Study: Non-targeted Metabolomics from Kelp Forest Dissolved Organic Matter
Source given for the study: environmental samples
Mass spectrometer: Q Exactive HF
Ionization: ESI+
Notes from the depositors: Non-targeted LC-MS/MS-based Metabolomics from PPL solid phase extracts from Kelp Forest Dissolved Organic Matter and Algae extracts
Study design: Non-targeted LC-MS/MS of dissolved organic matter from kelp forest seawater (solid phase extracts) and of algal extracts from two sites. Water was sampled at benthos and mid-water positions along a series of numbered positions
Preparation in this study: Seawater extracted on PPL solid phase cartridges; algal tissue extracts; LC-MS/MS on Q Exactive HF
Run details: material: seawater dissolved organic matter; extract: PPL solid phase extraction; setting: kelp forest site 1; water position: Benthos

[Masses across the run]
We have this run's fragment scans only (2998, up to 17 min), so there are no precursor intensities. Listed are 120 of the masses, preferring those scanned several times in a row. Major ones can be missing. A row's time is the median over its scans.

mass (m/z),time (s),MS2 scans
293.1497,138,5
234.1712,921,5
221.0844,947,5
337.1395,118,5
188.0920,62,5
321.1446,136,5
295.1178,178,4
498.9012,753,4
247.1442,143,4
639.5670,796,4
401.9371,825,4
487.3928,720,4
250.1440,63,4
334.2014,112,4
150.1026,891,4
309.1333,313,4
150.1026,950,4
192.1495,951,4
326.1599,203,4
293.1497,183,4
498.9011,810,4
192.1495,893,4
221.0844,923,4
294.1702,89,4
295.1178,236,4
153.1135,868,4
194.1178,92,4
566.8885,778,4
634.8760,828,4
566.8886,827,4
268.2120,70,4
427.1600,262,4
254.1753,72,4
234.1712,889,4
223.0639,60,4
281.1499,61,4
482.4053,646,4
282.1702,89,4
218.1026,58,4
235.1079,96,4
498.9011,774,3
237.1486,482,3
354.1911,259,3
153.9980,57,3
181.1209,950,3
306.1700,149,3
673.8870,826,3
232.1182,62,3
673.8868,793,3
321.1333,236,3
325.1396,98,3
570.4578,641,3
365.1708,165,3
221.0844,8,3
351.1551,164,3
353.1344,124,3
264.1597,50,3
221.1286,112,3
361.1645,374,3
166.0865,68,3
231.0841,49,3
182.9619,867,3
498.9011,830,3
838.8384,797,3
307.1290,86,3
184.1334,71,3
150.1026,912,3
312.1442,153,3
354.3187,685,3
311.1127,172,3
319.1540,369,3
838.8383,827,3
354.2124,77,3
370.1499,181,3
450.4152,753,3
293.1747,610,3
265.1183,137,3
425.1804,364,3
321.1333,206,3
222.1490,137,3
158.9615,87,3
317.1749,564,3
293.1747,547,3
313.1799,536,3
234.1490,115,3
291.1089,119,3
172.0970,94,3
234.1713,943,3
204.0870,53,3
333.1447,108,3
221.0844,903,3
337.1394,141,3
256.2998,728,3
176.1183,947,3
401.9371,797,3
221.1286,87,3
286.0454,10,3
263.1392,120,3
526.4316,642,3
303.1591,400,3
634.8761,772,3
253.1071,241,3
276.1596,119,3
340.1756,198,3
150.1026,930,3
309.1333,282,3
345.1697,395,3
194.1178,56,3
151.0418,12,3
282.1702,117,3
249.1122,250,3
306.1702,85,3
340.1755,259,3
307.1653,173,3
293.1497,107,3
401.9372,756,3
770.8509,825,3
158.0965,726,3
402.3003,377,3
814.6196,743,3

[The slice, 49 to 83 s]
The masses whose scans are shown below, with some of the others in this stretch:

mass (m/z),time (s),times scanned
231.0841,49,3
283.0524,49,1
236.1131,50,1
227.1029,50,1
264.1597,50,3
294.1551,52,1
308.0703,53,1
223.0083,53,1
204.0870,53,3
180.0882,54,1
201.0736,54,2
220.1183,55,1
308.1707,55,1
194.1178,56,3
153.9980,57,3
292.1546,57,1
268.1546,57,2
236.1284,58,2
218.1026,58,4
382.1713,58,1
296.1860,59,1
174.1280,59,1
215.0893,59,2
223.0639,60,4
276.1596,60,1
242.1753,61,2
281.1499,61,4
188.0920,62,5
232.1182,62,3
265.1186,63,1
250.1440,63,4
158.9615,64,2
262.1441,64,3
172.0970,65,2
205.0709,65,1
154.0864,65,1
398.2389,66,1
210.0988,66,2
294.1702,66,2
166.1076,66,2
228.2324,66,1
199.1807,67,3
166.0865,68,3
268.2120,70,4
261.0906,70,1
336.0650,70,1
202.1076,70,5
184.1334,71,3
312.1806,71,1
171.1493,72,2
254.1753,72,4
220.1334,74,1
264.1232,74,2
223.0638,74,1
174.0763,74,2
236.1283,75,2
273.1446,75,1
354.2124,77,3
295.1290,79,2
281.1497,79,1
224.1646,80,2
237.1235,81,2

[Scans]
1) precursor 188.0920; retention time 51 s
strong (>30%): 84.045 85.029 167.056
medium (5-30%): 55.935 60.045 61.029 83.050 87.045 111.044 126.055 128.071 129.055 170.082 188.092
Ion formula C8H14NO4+; adduct and structure open. (p = 1.00). Class: Organooxygen compounds.
Peaks: 60.045 = C2H6NO+; 61.029 = C2H5O2+; 83.050 = C5H7O+; 84.045 = C4H6NO+; 85.029 = C4H5O2+; 87.045 = C4H7O2+; 111.044 = C6H7O2+; 126.055 = C6H8NO2+; 128.071 = C6H10NO2+; 129.055 = C6H9O3+; 170.082 = C8H12NO3+; 188.092 = C8H14NO4+ (precursor)

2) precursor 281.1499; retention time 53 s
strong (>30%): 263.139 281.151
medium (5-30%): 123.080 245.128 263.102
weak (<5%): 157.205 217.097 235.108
Ion formula C14H21N2O4+; adduct and structure open. (p = 1.00).
Peaks: 217.097 = C12H13N2O2+; 235.108 = C12H15N2O3+; 245.128 = C14H17N2O2+; 263.139 = C14H19N2O3+; 281.151 = C14H21N2O4+ (precursor)

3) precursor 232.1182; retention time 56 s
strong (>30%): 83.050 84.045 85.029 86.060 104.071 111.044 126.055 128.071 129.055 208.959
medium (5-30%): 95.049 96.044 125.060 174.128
Ion formula C10H18NO5+; adduct and structure open. (p = 1.00).
Peaks: 83.050 = C5H7O+; 84.045 = C4H6NO+; 85.029 = C4H5O2+; 86.060 = C4H8NO+; 95.049 = C6H7O+; 96.044 = C5H6NO+; 104.071 = C4H10NO2+; 111.044 = C6H7O2+; 125.060 = C7H9O2+; 126.055 = C6H8NO2+; 128.071 = C6H10NO2+; 129.055 = C6H9O3+

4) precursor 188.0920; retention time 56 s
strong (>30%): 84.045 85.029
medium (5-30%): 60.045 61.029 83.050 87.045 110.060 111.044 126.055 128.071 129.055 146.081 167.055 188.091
Ion formula C8H14NO4+; adduct and structure open. (p = 1.00). Class: Organooxygen compounds. Possibly formed in the source.
Peaks: 60.045 = C2H6NO+; 61.029 = C2H5O2+; 83.050 = C5H7O+; 84.045 = C4H6NO+; 85.029 = C4H5O2+; 87.045 = C4H7O2+; 110.060 = C6H8NO+; 111.044 = C6H7O2+; 126.055 = C6H8NO2+; 128.071 = C6H10NO2+; 129.055 = C6H9O3+; 146.081 = C6H12NO3+; 188.091 = C8H14NO4+ (precursor)

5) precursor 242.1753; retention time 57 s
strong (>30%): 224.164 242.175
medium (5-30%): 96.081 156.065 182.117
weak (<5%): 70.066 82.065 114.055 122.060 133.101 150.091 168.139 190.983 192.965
Ion formula C13H24NO3+; adduct and structure open. (p = 0.93).
Peaks: 70.066 = C4H8N+; 82.065 = C5H8N+; 96.081 = C6H10N+; 114.055 = C5H8NO2+; 122.060 = C7H8NO+; 133.101 = C10H13+; 156.065 = C7H10NO3+; 168.139 = C10H18NO+; 182.117 = C10H16NO2+; 224.164 = C13H22NO2+; 242.175 = C13H24NO3+ (precursor)
Chance of each structure for C13H23NO3 [M+H]+: Dioscoretine, CC(CC(=O)O)CC1(O)CC2CCC1CN2C 0.06; methyl 2-[(3Z)-3-hydroxyimino-2-pentylcyclopentyl]acetate, CCCCCC1C(=NO)CCC1CC(=O)OC 0.04; not listed 0.90

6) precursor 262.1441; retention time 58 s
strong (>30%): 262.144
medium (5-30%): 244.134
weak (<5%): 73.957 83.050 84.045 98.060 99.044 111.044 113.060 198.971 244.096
Ion formula C15H20NO3+; adduct and structure open. (p = 0.96).
Peaks: 83.050 = C5H7O+; 84.045 = C4H6NO+; 98.060 = C5H8NO+; 99.044 = C5H7O2+; 111.044 = C6H7O2+; 113.060 = C6H9O2+; 244.134 = C15H18NO2+; 262.144 = C15H20NO3+ (precursor)

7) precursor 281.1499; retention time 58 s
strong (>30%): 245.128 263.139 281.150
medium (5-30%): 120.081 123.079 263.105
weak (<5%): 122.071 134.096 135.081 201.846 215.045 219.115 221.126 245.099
Ion formula C14H21N2O4+; adduct and structure open. (p = 1.00).
Peaks: 120.081 = C8H10N+; 134.096 = C9H12N+; 135.081 = C9H11O+; 245.128 = C14H17N2O2+; 263.139 = C14H19N2O3+; 281.150 = C14H21N2O4+ (precursor)

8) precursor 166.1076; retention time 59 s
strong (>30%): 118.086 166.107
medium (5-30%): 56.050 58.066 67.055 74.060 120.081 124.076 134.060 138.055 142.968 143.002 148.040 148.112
Ion formula C6H16NO4+; adduct and structure open. (p = 1.00).
Peaks: 56.050 = C3H6N+; 58.066 = C3H8N+; 67.055 = C5H7+; 74.060 = C3H8NO+; 118.086 = C5H12NO2+; 166.107 = C6H16NO4+ (precursor)
Chance of each structure for C6H15NO4 [M+H]+: 2-hydroxy-N,N-bis(2-hydroxyethyl)ethanamine oxide, [O-][N+](CCO)(CCO)CCO 0.45; not listed 0.55

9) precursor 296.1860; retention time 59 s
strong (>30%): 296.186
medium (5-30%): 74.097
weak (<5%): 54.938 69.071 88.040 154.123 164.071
Tentative composition C16H26NO4+. (p = 0.69).
Peaks: 69.071 = C5H9+; 74.097 = C4H12N+; 88.040 = C3H6NO2+; 154.123 = C9H16NO+; 164.071 = C9H10NO2+; 296.186 = C16H26NO4+ (precursor)

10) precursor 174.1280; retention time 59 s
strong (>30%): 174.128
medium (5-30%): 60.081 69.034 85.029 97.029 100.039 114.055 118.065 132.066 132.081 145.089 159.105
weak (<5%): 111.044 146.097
C12H16N+; most likely C12H15N as [M+H]+. No structure assigned.

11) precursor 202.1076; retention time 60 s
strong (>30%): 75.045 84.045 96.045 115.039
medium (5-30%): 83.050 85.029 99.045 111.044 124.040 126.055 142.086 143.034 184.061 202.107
Ion formula C9H16NO4+; adduct and structure open. (p = 0.99).
Peaks: 75.045 = C3H7O2+; 83.050 = C5H7O+; 84.045 = C4H6NO+; 85.029 = C4H5O2+; 96.045 = C5H6NO+; 99.045 = C5H7O2+; 111.044 = C6H7O2+; 115.039 = C5H7O3+; 124.040 = C6H6NO2+; 126.055 = C6H8NO2+; 142.086 = C7H12NO2+; 143.034 = C6H7O4+; 202.107 = C9H16NO4+ (precursor)

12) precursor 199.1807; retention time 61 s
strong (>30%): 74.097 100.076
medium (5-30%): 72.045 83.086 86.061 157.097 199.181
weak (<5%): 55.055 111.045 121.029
C11H23N2O+; most likely C11H22N2O as [M+H]+. No structure assigned. (p = 0.92). Class: Organic carbonic acids and derivatives.
Peaks: 72.045 = C3H6NO+; 74.097 = C4H12N+; 83.086 = C6H11+; 86.061 = C4H8NO+; 100.076 = C5H10NO+; 199.181 = C11H23N2O+ (precursor)
Chance of each structure for C11H22N2O [M+H]+: 3-cyclohexyl-1,1-diethylurea, CCN(CC)C(=O)NC1CCCCC1 0.20; not listed 0.80

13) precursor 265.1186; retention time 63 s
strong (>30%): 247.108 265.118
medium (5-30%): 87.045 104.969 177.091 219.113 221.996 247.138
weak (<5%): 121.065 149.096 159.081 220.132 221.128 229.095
Tentative composition C13H17N2O4+. (p = 0.82).
Peaks: 87.045 = C4H7O2+; 121.065 = C8H9O+; 149.096 = C10H13O+; 159.081 = C11H11O+; 177.091 = C11H13O2+; 219.113 = C12H15N2O2+; 221.128 = C12H17N2O2+; 247.108 = C13H15N2O3+; 265.118 = C13H17N2O4+ (precursor)

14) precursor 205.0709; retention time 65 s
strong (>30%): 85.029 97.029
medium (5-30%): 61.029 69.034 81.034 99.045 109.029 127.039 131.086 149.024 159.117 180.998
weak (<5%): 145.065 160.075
Ion formula C8H13O6+; adduct and structure open. (p = 1.00).
Peaks: 61.029 = C2H5O2+; 69.034 = C4H5O+; 81.034 = C5H5O+; 85.029 = C4H5O2+; 97.029 = C5H5O2+; 99.045 = C5H7O2+; 109.029 = C6H5O2+; 127.039 = C6H7O3+

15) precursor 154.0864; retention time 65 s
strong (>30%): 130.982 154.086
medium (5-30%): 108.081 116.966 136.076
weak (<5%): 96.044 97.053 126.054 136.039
Ion formula C8H12NO2+; adduct and structure open.

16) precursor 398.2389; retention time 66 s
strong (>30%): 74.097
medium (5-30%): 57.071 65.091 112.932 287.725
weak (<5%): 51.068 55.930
Ranked ion formulas (unconfirmed): C17H36NO9+ 0.21. Low-mass fragments fit 74.097 C4H12N+.

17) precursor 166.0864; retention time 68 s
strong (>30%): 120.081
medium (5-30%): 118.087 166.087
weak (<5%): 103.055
[M+H]+ of C9H11NO2: Phenylalanine, NC(Cc1ccccc1)C(=O)O. (p = 0.91). Class: Carboxylic acids and derivatives.
Peaks: 120.081 = C8H10N+ phenylalanine immonium; 166.087 = C9H12NO2+ (precursor)
Chance of each structure for C9H11NO2 [M+H]+: Phenylalanine, NC(Cc1ccccc1)C(=O)O 0.91; not listed 0.09

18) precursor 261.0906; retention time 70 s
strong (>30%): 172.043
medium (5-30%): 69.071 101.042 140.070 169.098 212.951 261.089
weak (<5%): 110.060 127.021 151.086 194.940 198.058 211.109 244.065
C10H17N2O4S+; most likely C10H16N2O4S as [M+H]+. No structure assigned. (p = 0.88). Class: Carboxylic acids and derivatives.
Peaks: 69.071 = C5H9+; 101.042 = C5H9S+; 110.060 = C6H8NO+; 140.070 = C7H10NO2+; 169.098 = C8H13N2O2+; 172.043 = C7H10NO2S+; 198.058 = C9H12NO2S+; 261.089 = C10H17N2O4S+ (precursor)

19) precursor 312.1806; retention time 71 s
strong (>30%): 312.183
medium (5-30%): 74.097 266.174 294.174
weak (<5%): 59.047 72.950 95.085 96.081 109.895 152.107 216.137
Tentative composition C16H26NO5+. (p = 0.78).
Peaks: 74.097 = C4H12N+; 95.085 = C7H11+; 96.081 = C6H10N+; 152.107 = C9H14NO+; 312.183 = C16H26NO5+ (precursor)

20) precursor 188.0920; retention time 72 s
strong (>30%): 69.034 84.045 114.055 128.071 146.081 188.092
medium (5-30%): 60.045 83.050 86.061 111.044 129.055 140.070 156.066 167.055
Ion formula C8H14NO4+; adduct and structure open. (p = 1.00). Class: Organooxygen compounds.
Peaks: 60.045 = C2H6NO+; 69.034 = C4H5O+; 83.050 = C5H7O+; 84.045 = C4H6NO+; 86.061 = C4H8NO+; 111.044 = C6H7O2+; 114.055 = C5H8NO2+; 128.071 = C6H10NO2+; 129.055 = C6H9O3+; 140.070 = C7H10NO2+; 146.081 = C6H12NO3+; 156.066 = C7H10NO3+; 188.092 = C8H14NO4+ (precursor)

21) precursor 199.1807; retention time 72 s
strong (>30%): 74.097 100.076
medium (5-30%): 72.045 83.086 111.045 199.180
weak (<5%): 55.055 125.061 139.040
C11H23N2O+; most likely C11H22N2O as [M+H]+. No structure assigned. (p = 0.94). Class: Organic carbonic acids and derivatives.
Peaks: 72.045 = C3H6NO+; 74.097 = C4H12N+; 83.086 = C6H11+; 100.076 = C5H10NO+; 199.180 = C11H23N2O+ (precursor)
Chance of each structure for C11H22N2O [M+H]+: 3-cyclohexyl-1,1-diethylurea, CCN(CC)C(=O)NC1CCCCC1 0.20; not listed 0.80

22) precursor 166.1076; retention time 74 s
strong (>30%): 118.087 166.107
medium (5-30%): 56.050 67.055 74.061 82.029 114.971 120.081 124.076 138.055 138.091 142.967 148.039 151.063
C6H16NO4+; most likely C6H15NO4 as [M+H]+. No structure assigned. (p = 0.80).
Peaks: 56.050 = C3H6N+; 67.055 = C5H7+; 74.061 = C3H8NO+; 82.029 = C4H4NO+; 118.087 = C5H12NO2+; 166.107 = C6H16NO4+ (precursor)
Chance of each structure for C6H15NO4 [M+H]+: 2-hydroxy-N,N-bis(2-hydroxyethyl)ethanamine oxide, [O-][N+](CCO)(CCO)CCO 0.42; not listed 0.58

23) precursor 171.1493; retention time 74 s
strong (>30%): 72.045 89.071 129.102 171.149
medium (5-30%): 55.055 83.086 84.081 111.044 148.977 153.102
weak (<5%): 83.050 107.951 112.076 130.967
C9H19N2O+; most likely C9H18N2O as [M+H]+. No structure assigned. (p = 0.87).
Peaks: 55.055 = C4H7+; 72.045 = C3H6NO+; 83.050 = C5H7O+; 83.086 = C6H11+; 84.081 = C5H10N+; 89.071 = C3H9N2O+; 112.076 = C6H10NO+; 129.102 = C6H13N2O+; 171.149 = C9H19N2O+ (precursor)
Chance of each structure for C9H18N2O [M+H]+: 3-Cyclohexyl-1,1-dimethylurea, CN(C)C(=O)NC1CCCCC1 0.14; not listed 0.86

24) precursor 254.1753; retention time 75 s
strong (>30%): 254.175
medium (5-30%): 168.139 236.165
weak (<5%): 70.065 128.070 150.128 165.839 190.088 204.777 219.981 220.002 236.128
Ion formula C14H24NO3+; adduct and structure open. (p = 1.00).
Peaks: 70.065 = C4H8N+; 128.070 = C6H10NO2+; 150.128 = C10H16N+; 168.139 = C10H18NO+; 236.165 = C14H22NO2+; 254.175 = C14H24NO3+ (precursor)

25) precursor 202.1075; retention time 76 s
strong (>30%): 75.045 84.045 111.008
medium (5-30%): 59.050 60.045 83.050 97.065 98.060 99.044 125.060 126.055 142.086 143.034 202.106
Ion formula C9H16NO4+; adduct and structure open. (p = 1.00).
Peaks: 59.050 = C3H7O+; 60.045 = C2H6NO+; 75.045 = C3H7O2+; 83.050 = C5H7O+; 84.045 = C4H6NO+; 97.065 = C6H9O+; 98.060 = C5H8NO+; 99.044 = C5H7O2+; 111.008 = C5H3O3+; 125.060 = C7H9O2+; 126.055 = C6H8NO2+; 142.086 = C7H12NO2+; 143.034 = C6H7O4+; 202.106 = C9H16NO4+ (precursor)

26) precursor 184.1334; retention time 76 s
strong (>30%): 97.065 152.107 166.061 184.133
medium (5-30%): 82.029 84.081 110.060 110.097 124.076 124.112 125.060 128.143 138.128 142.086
Ion formula C10H18NO2+; adduct and structure open. (p = 1.00).
Peaks: 82.029 = C4H4NO+; 84.081 = C5H10N+; 97.065 = C6H9O+; 110.060 = C6H8NO+; 110.097 = C7H12N+; 124.076 = C7H10NO+; 124.112 = C8H14N+; 125.060 = C7H9O2+; 128.143 = C8H18N+; 138.128 = C9H16N+; 142.086 = C7H12NO2+; 152.107 = C9H14NO+; 184.133 = C10H18NO2+ (precursor)

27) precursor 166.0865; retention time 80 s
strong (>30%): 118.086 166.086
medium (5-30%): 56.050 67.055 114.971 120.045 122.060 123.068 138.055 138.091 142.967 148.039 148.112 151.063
Ion formula C9H12NO2+; adduct and structure open.

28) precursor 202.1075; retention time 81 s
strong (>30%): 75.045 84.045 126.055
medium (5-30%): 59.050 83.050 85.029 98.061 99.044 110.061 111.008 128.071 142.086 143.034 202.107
Ion formula C9H16NO4+; adduct and structure open. (p = 1.00).
Peaks: 59.050 = C3H7O+; 75.045 = C3H7O2+; 83.050 = C5H7O+; 84.045 = C4H6NO+; 85.029 = C4H5O2+; 98.061 = C5H8NO+; 99.044 = C5H7O2+; 110.061 = C6H8NO+; 111.008 = C5H3O3+; 126.055 = C6H8NO2+; 128.071 = C6H10NO2+; 142.086 = C7H12NO2+; 143.034 = C6H7O4+; 202.107 = C9H16NO4+ (precursor)

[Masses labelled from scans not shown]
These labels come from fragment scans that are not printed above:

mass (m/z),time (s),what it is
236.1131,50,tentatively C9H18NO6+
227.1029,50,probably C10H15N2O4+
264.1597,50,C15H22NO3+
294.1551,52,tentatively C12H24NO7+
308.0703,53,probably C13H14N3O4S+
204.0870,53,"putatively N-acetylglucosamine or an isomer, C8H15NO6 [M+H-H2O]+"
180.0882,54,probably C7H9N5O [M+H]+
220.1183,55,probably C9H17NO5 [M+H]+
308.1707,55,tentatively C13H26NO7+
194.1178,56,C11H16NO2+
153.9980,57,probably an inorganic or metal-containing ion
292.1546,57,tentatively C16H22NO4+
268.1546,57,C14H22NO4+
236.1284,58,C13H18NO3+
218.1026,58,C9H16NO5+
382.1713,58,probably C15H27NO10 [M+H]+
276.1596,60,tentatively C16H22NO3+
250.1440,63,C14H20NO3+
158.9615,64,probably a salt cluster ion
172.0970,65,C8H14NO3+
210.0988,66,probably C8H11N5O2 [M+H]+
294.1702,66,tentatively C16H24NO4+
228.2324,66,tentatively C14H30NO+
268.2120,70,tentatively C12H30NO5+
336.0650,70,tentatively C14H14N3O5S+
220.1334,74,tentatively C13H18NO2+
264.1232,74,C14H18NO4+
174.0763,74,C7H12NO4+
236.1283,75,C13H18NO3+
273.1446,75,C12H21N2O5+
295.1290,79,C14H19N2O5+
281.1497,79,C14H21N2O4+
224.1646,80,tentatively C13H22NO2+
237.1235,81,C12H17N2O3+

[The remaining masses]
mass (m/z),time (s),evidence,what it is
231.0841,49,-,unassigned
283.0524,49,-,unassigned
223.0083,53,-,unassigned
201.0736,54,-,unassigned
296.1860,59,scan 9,tentatively C16H26NO4+
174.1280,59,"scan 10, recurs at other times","probably C12H15N [M+H]+ (perhaps background, or a peak's tail)"
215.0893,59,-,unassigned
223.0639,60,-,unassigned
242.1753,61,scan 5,C13H24NO3+
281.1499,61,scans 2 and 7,C14H21N2O4+
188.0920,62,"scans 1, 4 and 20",C8H14NO4+
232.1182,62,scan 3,C10H18NO5+
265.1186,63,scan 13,tentatively C13H17N2O4+
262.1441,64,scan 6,C15H20NO3+
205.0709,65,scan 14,C8H13O6+
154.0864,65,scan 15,probably C8H12NO2+
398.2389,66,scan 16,unassigned
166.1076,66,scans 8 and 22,probably C6H15NO4 [M+H]+
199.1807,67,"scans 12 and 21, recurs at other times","probably C11H22N2O [M+H]+ (perhaps background, or a peak's tail)"
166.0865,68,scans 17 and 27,"Phenylalanine, C9H11NO2 [M+H]+"
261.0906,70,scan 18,probably C10H16N2O4S [M+H]+
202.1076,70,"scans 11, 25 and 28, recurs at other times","C9H16NO4+ (perhaps background, or a peak's tail)"
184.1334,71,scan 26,C10H18NO2+
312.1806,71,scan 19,tentatively C16H26NO5+
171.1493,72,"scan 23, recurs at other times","probably C9H18N2O [M+H]+ (perhaps background, or a peak's tail)"
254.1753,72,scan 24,C14H24NO3+
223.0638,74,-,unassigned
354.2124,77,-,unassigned